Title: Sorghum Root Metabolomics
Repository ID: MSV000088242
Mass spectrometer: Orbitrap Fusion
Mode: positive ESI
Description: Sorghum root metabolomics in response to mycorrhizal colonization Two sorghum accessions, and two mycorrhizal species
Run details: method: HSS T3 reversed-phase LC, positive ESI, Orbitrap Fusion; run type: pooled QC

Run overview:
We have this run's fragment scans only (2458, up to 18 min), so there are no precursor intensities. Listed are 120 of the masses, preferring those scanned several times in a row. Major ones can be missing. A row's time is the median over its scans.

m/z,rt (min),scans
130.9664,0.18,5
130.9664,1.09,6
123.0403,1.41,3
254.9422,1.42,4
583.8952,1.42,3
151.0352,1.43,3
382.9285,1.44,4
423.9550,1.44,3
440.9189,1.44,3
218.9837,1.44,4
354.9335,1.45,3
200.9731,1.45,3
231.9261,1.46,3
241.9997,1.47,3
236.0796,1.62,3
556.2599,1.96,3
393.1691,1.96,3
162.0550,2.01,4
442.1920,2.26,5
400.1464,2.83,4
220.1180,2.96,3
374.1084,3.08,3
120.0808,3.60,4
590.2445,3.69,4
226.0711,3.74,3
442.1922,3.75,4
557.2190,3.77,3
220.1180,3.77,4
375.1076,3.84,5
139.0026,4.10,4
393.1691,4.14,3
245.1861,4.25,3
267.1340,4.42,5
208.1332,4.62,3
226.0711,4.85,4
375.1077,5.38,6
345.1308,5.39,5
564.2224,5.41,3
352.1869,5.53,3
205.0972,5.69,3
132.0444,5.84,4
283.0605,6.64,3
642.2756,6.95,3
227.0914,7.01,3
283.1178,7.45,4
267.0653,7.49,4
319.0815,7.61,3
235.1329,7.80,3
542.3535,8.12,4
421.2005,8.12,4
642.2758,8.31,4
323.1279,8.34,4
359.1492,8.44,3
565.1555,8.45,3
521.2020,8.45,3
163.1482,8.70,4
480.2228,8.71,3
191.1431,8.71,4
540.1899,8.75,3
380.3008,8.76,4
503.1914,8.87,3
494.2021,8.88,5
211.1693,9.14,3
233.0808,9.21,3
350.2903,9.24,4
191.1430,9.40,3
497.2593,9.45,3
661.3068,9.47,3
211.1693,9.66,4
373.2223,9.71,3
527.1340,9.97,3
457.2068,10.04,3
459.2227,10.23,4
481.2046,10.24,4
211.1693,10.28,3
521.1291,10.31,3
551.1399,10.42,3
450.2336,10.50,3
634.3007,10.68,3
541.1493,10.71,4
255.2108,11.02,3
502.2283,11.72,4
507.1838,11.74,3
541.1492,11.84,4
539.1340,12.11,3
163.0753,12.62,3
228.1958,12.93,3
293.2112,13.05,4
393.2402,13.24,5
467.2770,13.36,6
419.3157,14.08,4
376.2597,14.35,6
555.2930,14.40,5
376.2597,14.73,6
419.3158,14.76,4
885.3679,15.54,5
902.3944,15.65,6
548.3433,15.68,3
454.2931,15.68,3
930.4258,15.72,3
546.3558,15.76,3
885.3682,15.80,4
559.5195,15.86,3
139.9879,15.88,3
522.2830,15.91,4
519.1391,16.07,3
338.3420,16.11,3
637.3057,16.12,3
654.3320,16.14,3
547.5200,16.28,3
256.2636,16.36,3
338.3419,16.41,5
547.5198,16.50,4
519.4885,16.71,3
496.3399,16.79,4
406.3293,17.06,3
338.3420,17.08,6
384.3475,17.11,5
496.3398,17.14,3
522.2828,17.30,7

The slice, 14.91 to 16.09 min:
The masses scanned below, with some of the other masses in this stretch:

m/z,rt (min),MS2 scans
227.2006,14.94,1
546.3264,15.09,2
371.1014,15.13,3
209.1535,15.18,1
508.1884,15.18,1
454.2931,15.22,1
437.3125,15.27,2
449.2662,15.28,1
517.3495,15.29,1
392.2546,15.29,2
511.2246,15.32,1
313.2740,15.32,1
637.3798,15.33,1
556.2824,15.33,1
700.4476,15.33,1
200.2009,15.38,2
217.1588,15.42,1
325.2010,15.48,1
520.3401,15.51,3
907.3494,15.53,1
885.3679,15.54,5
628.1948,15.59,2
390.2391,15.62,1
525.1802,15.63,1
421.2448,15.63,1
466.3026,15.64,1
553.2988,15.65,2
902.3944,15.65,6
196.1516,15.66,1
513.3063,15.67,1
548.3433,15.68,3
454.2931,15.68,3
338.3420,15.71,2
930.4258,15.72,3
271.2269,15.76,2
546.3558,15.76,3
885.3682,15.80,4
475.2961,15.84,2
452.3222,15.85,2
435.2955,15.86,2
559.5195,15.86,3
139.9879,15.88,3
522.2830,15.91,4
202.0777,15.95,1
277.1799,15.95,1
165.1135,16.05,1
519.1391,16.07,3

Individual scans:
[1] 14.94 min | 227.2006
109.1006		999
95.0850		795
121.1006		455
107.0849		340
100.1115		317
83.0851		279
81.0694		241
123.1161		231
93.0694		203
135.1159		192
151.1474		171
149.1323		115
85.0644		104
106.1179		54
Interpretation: Ion C14H27O2+, likely [M+H]+ of C14H26O2; structure open.
Candidates for C14H26O2 [M+H]+, with the chance of each:
  oxacyclopentadecan-8-one, O=C1CCCCCCCOCCCCCC1: 0.06
  14-hydroxytetradec-9-en-2-one, CC(=O)CCCCCCC=CCCCCO: 0.05
  tetradeca-5,9-diene-1,14-diol, OCCCCC=CCCC=CCCCCO: 0.04
  something else: 0.85
Peaks:
  151.1474: C11H19+
  149.1323: C11H17+
  123.1161: C9H15+
  121.1006: C9H13+
  109.1006: C8H13+
  107.0849: C8H11+
  95.0850: C7H11+
  93.0694: C7H9+
  85.0644: C5H9O+
  83.0851: C6H11+
  81.0694: C6H9+

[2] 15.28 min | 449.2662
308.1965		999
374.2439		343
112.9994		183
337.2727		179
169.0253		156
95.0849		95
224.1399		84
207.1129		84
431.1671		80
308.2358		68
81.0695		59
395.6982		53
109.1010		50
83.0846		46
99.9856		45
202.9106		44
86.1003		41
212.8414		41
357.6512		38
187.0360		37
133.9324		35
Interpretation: Ion formula probably C22H42O7P+.
Candidates for C22H41O7P [M+H]+, with the chance of each:
  CCCCCC=CCC=CCCCCCCCC(=O)OCC(O)COP(=O)(O)OC: 0.24
  something else: 0.76
Peaks:
  337.2727: C21H37O3+
  308.1965: C18H28O4+•
  207.1129: C9H20O3P+
  169.0253: C4H10O5P+
  112.9994: CH6O4P+
  109.1010: C8H13+
  95.0849: C7H11+
  83.0846: C6H11+
  81.0695: C6H9+

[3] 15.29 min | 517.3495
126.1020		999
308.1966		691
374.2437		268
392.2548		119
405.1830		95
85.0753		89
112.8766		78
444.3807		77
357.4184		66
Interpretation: Small ions: 126.1020 C6H12N3+, 85.0753 C4H9N2+. No formula scored well. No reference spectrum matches.

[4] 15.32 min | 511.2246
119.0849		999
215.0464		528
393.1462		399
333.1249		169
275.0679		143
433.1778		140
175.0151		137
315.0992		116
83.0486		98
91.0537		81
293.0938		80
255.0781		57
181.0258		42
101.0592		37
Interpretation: Ion formula probably C29H36O6P+.
Candidates for C29H35O6P [M+H]+, with the chance of each:
  CC(C)(c1ccccc1)c1ccc(OP2(=O)OCC(CO)(CO)CO2)c(C(C)(C)c2ccccc2)c1 (in silico): 0.10
  something else: 0.90
Peaks:
  393.1462: C27H21O3+
  275.0679: C11H16O6P+
  255.0781: C12H16O4P+
  215.0464: C9H12O4P+
  181.0258: C5H10O5P+
  175.0151: C6H8O4P+
  119.0849: C9H11+
  91.0537: C7H7+
  83.0486: C5H7O+

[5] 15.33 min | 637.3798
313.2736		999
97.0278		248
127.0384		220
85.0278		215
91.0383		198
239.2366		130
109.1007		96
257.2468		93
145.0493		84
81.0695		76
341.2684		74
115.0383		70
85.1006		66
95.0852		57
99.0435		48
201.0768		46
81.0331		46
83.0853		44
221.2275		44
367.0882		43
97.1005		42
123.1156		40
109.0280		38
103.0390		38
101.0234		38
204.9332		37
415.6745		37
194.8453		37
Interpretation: Ion formula probably C31H57O13+.
Peaks:
  341.2684: C20H37O4+
  313.2736: C19H37O3+
  257.2468: C16H33O2+
  239.2366: C16H31O+
  145.0493: C6H9O4+
  127.0384: C6H7O3+
  123.1156: C9H15+
  115.0383: C5H7O3+
  109.1007: C8H13+
  99.0435: C5H7O2+
  97.1005: C7H13+
  97.0278: C5H5O2+
  95.0852: C7H11+
  91.0383: C3H7O3+
  85.1006: C6H13+
  85.0278: C4H5O2+
  83.0853: C6H11+
  81.0695: C6H9+
  81.0331: C5H5O+

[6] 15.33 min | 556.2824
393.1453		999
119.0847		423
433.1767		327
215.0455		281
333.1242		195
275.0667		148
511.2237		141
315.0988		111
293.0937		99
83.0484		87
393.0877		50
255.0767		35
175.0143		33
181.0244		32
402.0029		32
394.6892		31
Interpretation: Neutral losses: C2H7N to 511.2237. Small ions: 119.0847 C9H11+, 83.0484 C5H7O+. No formula scored well. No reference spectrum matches.

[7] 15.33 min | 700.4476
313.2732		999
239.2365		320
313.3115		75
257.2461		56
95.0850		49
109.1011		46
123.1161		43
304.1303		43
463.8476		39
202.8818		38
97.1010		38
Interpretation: Ion formula probably C33H66NO14+.
Peaks:
  313.2732: C19H37O3+
  257.2461: C16H33O2+
  239.2365: C16H31O+
  123.1161: C9H15+
  109.1011: C8H13+
  95.0850: C7H11+

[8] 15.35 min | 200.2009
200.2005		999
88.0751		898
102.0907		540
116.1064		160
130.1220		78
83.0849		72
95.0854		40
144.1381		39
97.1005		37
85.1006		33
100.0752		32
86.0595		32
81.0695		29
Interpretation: [M+H]+ of C12H25NO; probably Dodecanamide, CCCCCCCCCCCC(N)=O or a near isomer. Class: Fatty Acyls.
Peaks:
  200.2005: precursor
  144.1381: C8H18NO+
  130.1220: C7H16NO+
  116.1064: C6H14NO+
  102.0907: C5H12NO+
  97.1005: C7H13+
  95.0854: C7H11+
  88.0751: C4H10NO+
  83.0849: C6H11+

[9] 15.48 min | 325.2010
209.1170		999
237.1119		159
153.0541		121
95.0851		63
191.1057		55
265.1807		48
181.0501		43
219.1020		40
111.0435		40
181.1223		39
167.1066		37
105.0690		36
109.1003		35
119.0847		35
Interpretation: Ion C18H29O5+, likely [M+H]+ of C18H28O5; structure open.
Peaks:
  237.1119: C13H17O4+
  209.1170: C12H17O3+
  191.1057: C12H15O2+
  153.0541: C8H9O3+
  95.0851: C7H11+

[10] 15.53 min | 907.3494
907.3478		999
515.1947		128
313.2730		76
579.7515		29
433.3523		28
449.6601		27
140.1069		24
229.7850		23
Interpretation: [M+Na]+ of C53H58O8P2; best candidate, uncertain: CC(C)(c1ccccc1)c1ccc(OP2(=O)OCC3(CO2)COP(=O)(Oc2ccc(C(C)(C)c4ccccc4)cc2C(C)(C)c2ccccc2)OC3)c(C(C)(C)c2ccccc2)c1. This ion alone may not settle the call.
Peaks:
  907.3478: precursor
  313.2730: C19H37O3+

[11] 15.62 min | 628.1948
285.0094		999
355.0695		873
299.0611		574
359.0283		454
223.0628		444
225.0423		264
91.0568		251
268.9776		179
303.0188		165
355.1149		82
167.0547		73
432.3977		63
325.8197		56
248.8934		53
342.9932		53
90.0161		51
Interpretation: Reads as siloxane background ion.

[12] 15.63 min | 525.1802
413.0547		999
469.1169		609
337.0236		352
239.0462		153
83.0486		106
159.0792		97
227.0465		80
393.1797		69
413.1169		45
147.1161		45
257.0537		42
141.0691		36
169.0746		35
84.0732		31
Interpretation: Ion formula probably C25H35O8P2+.
Candidates for C25H34O8P2 [M+H]+, with the chance of each:
  CC(C)(C)c1ccc(OP2(=O)OCC3(COP(=O)(Oc4ccccc4)OC3)CO2)c(C(C)(C)C)c1 (in silico): 0.13
  something else: 0.87
Peaks:
  469.1169: C21H27O8P2+
  413.0547: C17H19O8P2+
  239.0462: C11H12O4P+
  227.0465: C10H12O4P+
  159.0792: C11H11O+
  147.1161: C11H15+
  83.0486: C5H7O+

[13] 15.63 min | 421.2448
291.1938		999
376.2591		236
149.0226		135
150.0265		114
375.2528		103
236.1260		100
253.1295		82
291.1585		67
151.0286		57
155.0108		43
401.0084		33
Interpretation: Formula candidates: C21H33N4O5+, score 0.25. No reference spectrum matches.

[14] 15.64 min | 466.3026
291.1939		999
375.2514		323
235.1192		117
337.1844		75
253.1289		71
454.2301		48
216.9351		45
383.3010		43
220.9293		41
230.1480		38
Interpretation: No formula scored well. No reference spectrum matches.

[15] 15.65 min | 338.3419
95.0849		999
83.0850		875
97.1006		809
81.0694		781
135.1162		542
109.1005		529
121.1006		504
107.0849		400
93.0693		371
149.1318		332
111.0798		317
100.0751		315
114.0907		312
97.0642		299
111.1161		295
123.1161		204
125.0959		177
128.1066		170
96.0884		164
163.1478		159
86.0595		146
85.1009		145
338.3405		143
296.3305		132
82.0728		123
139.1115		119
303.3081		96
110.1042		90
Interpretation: Ion C22H44NO+, likely [M+H]+ of C22H43NO; structure open. Class: Fatty Acyls.
Peaks:
  338.3405: precursor
  296.3305: C20H42N+
  163.1478: C12H19+
  149.1318: C11H17+
  139.1115: C9H15O+
  135.1162: C10H15+
  128.1066: C7H14NO+
  125.0959: C8H13O+
  123.1161: C9H15+
  121.1006: C9H13+
  114.0907: C6H12NO+
  111.1161: C8H15+
  111.0798: C7H11O+
  109.1005: C8H13+
  107.0849: C8H11+
  100.0751: C5H10NO+
  97.1006: C7H13+
  97.0642: C6H9O+
  95.0849: C7H11+
  93.0693: C7H9+
  86.0595: C4H8NO+
  85.1009: C6H13+
  83.0850: C6H11+
  81.0694: C6H9+

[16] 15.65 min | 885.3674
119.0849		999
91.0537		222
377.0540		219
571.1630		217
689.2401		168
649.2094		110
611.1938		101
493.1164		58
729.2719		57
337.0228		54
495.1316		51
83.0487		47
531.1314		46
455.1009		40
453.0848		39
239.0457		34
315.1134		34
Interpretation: Elutes with scan 10, and the two masses fit one molecule, C53H58O8P2, as [M+Na]+ there and [M+H]+ here. [M+H]+ of C53H58O8P2; best candidate, uncertain: CC(C)(c1ccccc1)c1ccc(OP2(=O)OCC3(CO2)COP(=O)(Oc2ccc(C(C)(C)c4ccccc4)cc2C(C)(C)c2ccccc2)OC3)c(C(C)(C)c2ccccc2)c1.
Candidates for C53H58O8P2 [M+H]+, with the chance of each:
  CC(C)(c1ccccc1)c1ccc(OP2(=O)OCC3(CO2)COP(=O)(Oc2ccc(C(C)(C)c4ccccc4)cc2C(C)(C)c2ccccc2)OC3)c(C(C)(C)c2ccccc2)c1: 0.58
  something else: 0.42
Peaks:
  729.2719: C41H47O8P2+
  689.2401: C38H43O8P2+
  649.2094: C35H39O8P2+
  611.1938: C32H37O8P2+
  571.1630: C29H33O8P2+
  531.1314: C26H29O8P2+
  495.1316: C23H29O8P2+
  493.1164: C23H27O8P2+
  377.0540: C14H19O8P2+
  337.0228: C11H15O8P2+
  119.0849: C9H11+
  91.0537: C7H7+
  83.0487: C5H7O+

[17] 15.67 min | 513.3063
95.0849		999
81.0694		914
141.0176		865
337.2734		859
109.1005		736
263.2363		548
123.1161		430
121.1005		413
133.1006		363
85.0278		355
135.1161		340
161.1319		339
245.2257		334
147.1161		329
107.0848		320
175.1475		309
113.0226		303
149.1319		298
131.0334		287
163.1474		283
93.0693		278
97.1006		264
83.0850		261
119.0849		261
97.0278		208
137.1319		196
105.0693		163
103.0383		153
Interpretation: [M+H-H2O]+ of C27H46O10; a weak lead is CCCCCCCCC=CCCCCCCCC(=O)OCC(O)COC(=O)CC(O)(CC(=O)O)C(=O)O or something close to it. Class: Fatty Acyls.
Peaks:
  337.2734: C21H37O3+
  263.2363: C18H31O+
  245.2257: C18H29+
  175.1475: C13H19+
  163.1474: C12H19+
  161.1319: C12H17+
  149.1319: C11H17+
  147.1161: C11H15+
  141.0176: C6H5O4+
  137.1319: C10H17+
  135.1161: C10H15+
  133.1006: C10H13+
  131.0334: C5H7O4+
  123.1161: C9H15+
  121.1005: C9H13+
  119.0849: C9H11+
  113.0226: C5H5O3+
  109.1005: C8H13+
  107.0848: C8H11+
  105.0693: C8H9+
  103.0383: C4H7O3+
  97.1006: C7H13+
  97.0278: C5H5O2+
  95.0849: C7H11+
  93.0693: C7H9+
  85.0278: C4H5O2+
  83.0850: C6H11+
  81.0694: C6H9+

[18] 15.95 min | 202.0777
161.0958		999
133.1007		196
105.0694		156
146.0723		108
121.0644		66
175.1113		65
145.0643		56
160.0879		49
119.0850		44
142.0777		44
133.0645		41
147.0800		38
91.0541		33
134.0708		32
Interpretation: No formula scored well. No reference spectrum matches.

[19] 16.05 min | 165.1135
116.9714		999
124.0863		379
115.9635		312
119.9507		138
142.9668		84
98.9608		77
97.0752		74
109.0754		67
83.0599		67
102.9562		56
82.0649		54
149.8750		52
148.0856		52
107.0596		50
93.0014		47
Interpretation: Ion formula probably C8H13N4+. This spectrum alone may not be enough to confirm it. Some main peaks are unassigned, so the spectrum may be mixed.

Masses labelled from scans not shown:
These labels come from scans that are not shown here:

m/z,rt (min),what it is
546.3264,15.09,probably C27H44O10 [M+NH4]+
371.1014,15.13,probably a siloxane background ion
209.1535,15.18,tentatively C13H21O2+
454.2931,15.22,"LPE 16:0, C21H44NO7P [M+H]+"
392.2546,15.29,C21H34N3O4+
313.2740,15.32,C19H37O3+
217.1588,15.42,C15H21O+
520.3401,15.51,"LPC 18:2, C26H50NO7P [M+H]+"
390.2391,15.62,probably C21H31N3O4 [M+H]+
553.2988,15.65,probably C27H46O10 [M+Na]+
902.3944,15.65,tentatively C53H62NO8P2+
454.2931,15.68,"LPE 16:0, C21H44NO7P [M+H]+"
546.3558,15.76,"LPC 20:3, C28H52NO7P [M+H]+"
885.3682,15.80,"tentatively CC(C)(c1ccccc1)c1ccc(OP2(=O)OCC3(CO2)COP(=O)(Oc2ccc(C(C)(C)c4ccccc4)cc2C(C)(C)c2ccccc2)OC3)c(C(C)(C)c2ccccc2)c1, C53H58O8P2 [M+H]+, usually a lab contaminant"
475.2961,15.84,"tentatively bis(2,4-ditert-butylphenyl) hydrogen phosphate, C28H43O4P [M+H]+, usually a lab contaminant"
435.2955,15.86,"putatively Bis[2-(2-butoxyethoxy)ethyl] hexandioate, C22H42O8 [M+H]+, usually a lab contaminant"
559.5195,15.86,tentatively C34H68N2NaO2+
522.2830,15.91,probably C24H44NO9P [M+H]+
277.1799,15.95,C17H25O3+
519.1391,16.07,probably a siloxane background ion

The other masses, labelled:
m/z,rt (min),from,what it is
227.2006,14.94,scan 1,probably C14H26O2 [M+H]+
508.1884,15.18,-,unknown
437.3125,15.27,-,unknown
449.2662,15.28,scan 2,tentatively C22H42O7P+
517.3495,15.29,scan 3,unknown
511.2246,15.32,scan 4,tentatively C29H36O6P+
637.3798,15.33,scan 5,tentatively C31H57O13+
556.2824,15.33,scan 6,unknown
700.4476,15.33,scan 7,tentatively C33H66NO14+
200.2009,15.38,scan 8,"likely Dodecanamide or an isomer, C12H25NO [M+H]+, usually a lab contaminant"
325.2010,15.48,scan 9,probably C18H28O5 [M+H]+
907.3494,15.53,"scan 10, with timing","probably [M+Na]+ of the molecule that gives 885.3679 (C53H58O8P2), usually a lab contaminant"
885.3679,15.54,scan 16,"tentatively CC(C)(c1ccccc1)c1ccc(OP2(=O)OCC3(CO2)COP(=O)(Oc2ccc(C(C)(C)c4ccccc4)cc2C(C)(C)c2ccccc2)OC3)c(C(C)(C)c2ccccc2)c1, C53H58O8P2 [M+H]+, usually a lab contaminant"
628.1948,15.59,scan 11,probably a siloxane background ion
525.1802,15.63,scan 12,tentatively C25H35O8P2+
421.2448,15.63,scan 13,unknown
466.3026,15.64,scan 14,unknown
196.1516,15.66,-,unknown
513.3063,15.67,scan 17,"tentatively CCCCCCCCC=CCCCCCCCC(=O)OCC(O)COC(=O)CC(O)(CC(=O)O)C(=O)O or an isomer, C27H46O10 [M+H-H2O]+"
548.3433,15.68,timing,probably [M+NH4]+ of the molecule that gives 513.3063 (C27H46O10)
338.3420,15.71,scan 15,probably C22H43NO [M+H]+
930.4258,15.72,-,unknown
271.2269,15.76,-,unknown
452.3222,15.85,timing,"probably [M+NH4]+ of the molecule that gives 435.2955 (putatively Bis[2-(2-butoxyethoxy)ethyl] hexandioate), usually a lab contaminant"
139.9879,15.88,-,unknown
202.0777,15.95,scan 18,unknown
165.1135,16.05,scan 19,tentatively C8H13N4+ (the spectrum may be mixed)

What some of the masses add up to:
- At 15.54 min, 2 masses probably come from one molecule, tentatively CC(C)(c1ccccc1)c1ccc(OP2(=O)OCC3(CO2)COP(=O)(Oc2ccc(C(C)(C)c4ccccc4)cc2C(C)(C)c2ccccc2)OC3)c(C(C)(C)c2ccccc2)c1 (C53H58O8P2), usually a lab contaminant: 885.3679 [M+H]+ and 907.3494 [M+Na]+.
- At 15.67 min, 2 masses probably come from one molecule, tentatively CCCCCCCCC=CCCCCCCCC(=O)OCC(O)COC(=O)CC(O)(CC(=O)O)C(=O)O or an isomer (C27H46O10): 513.3063 [M+H-H2O]+ and 548.3433 [M+NH4]+.
- At 15.86 min, 2 masses probably come from one molecule, putatively Bis[2-(2-butoxyethoxy)ethyl] hexandioate (C22H42O8), usually a lab contaminant: 435.2955 [M+H]+ and 452.3222 [M+NH4]+.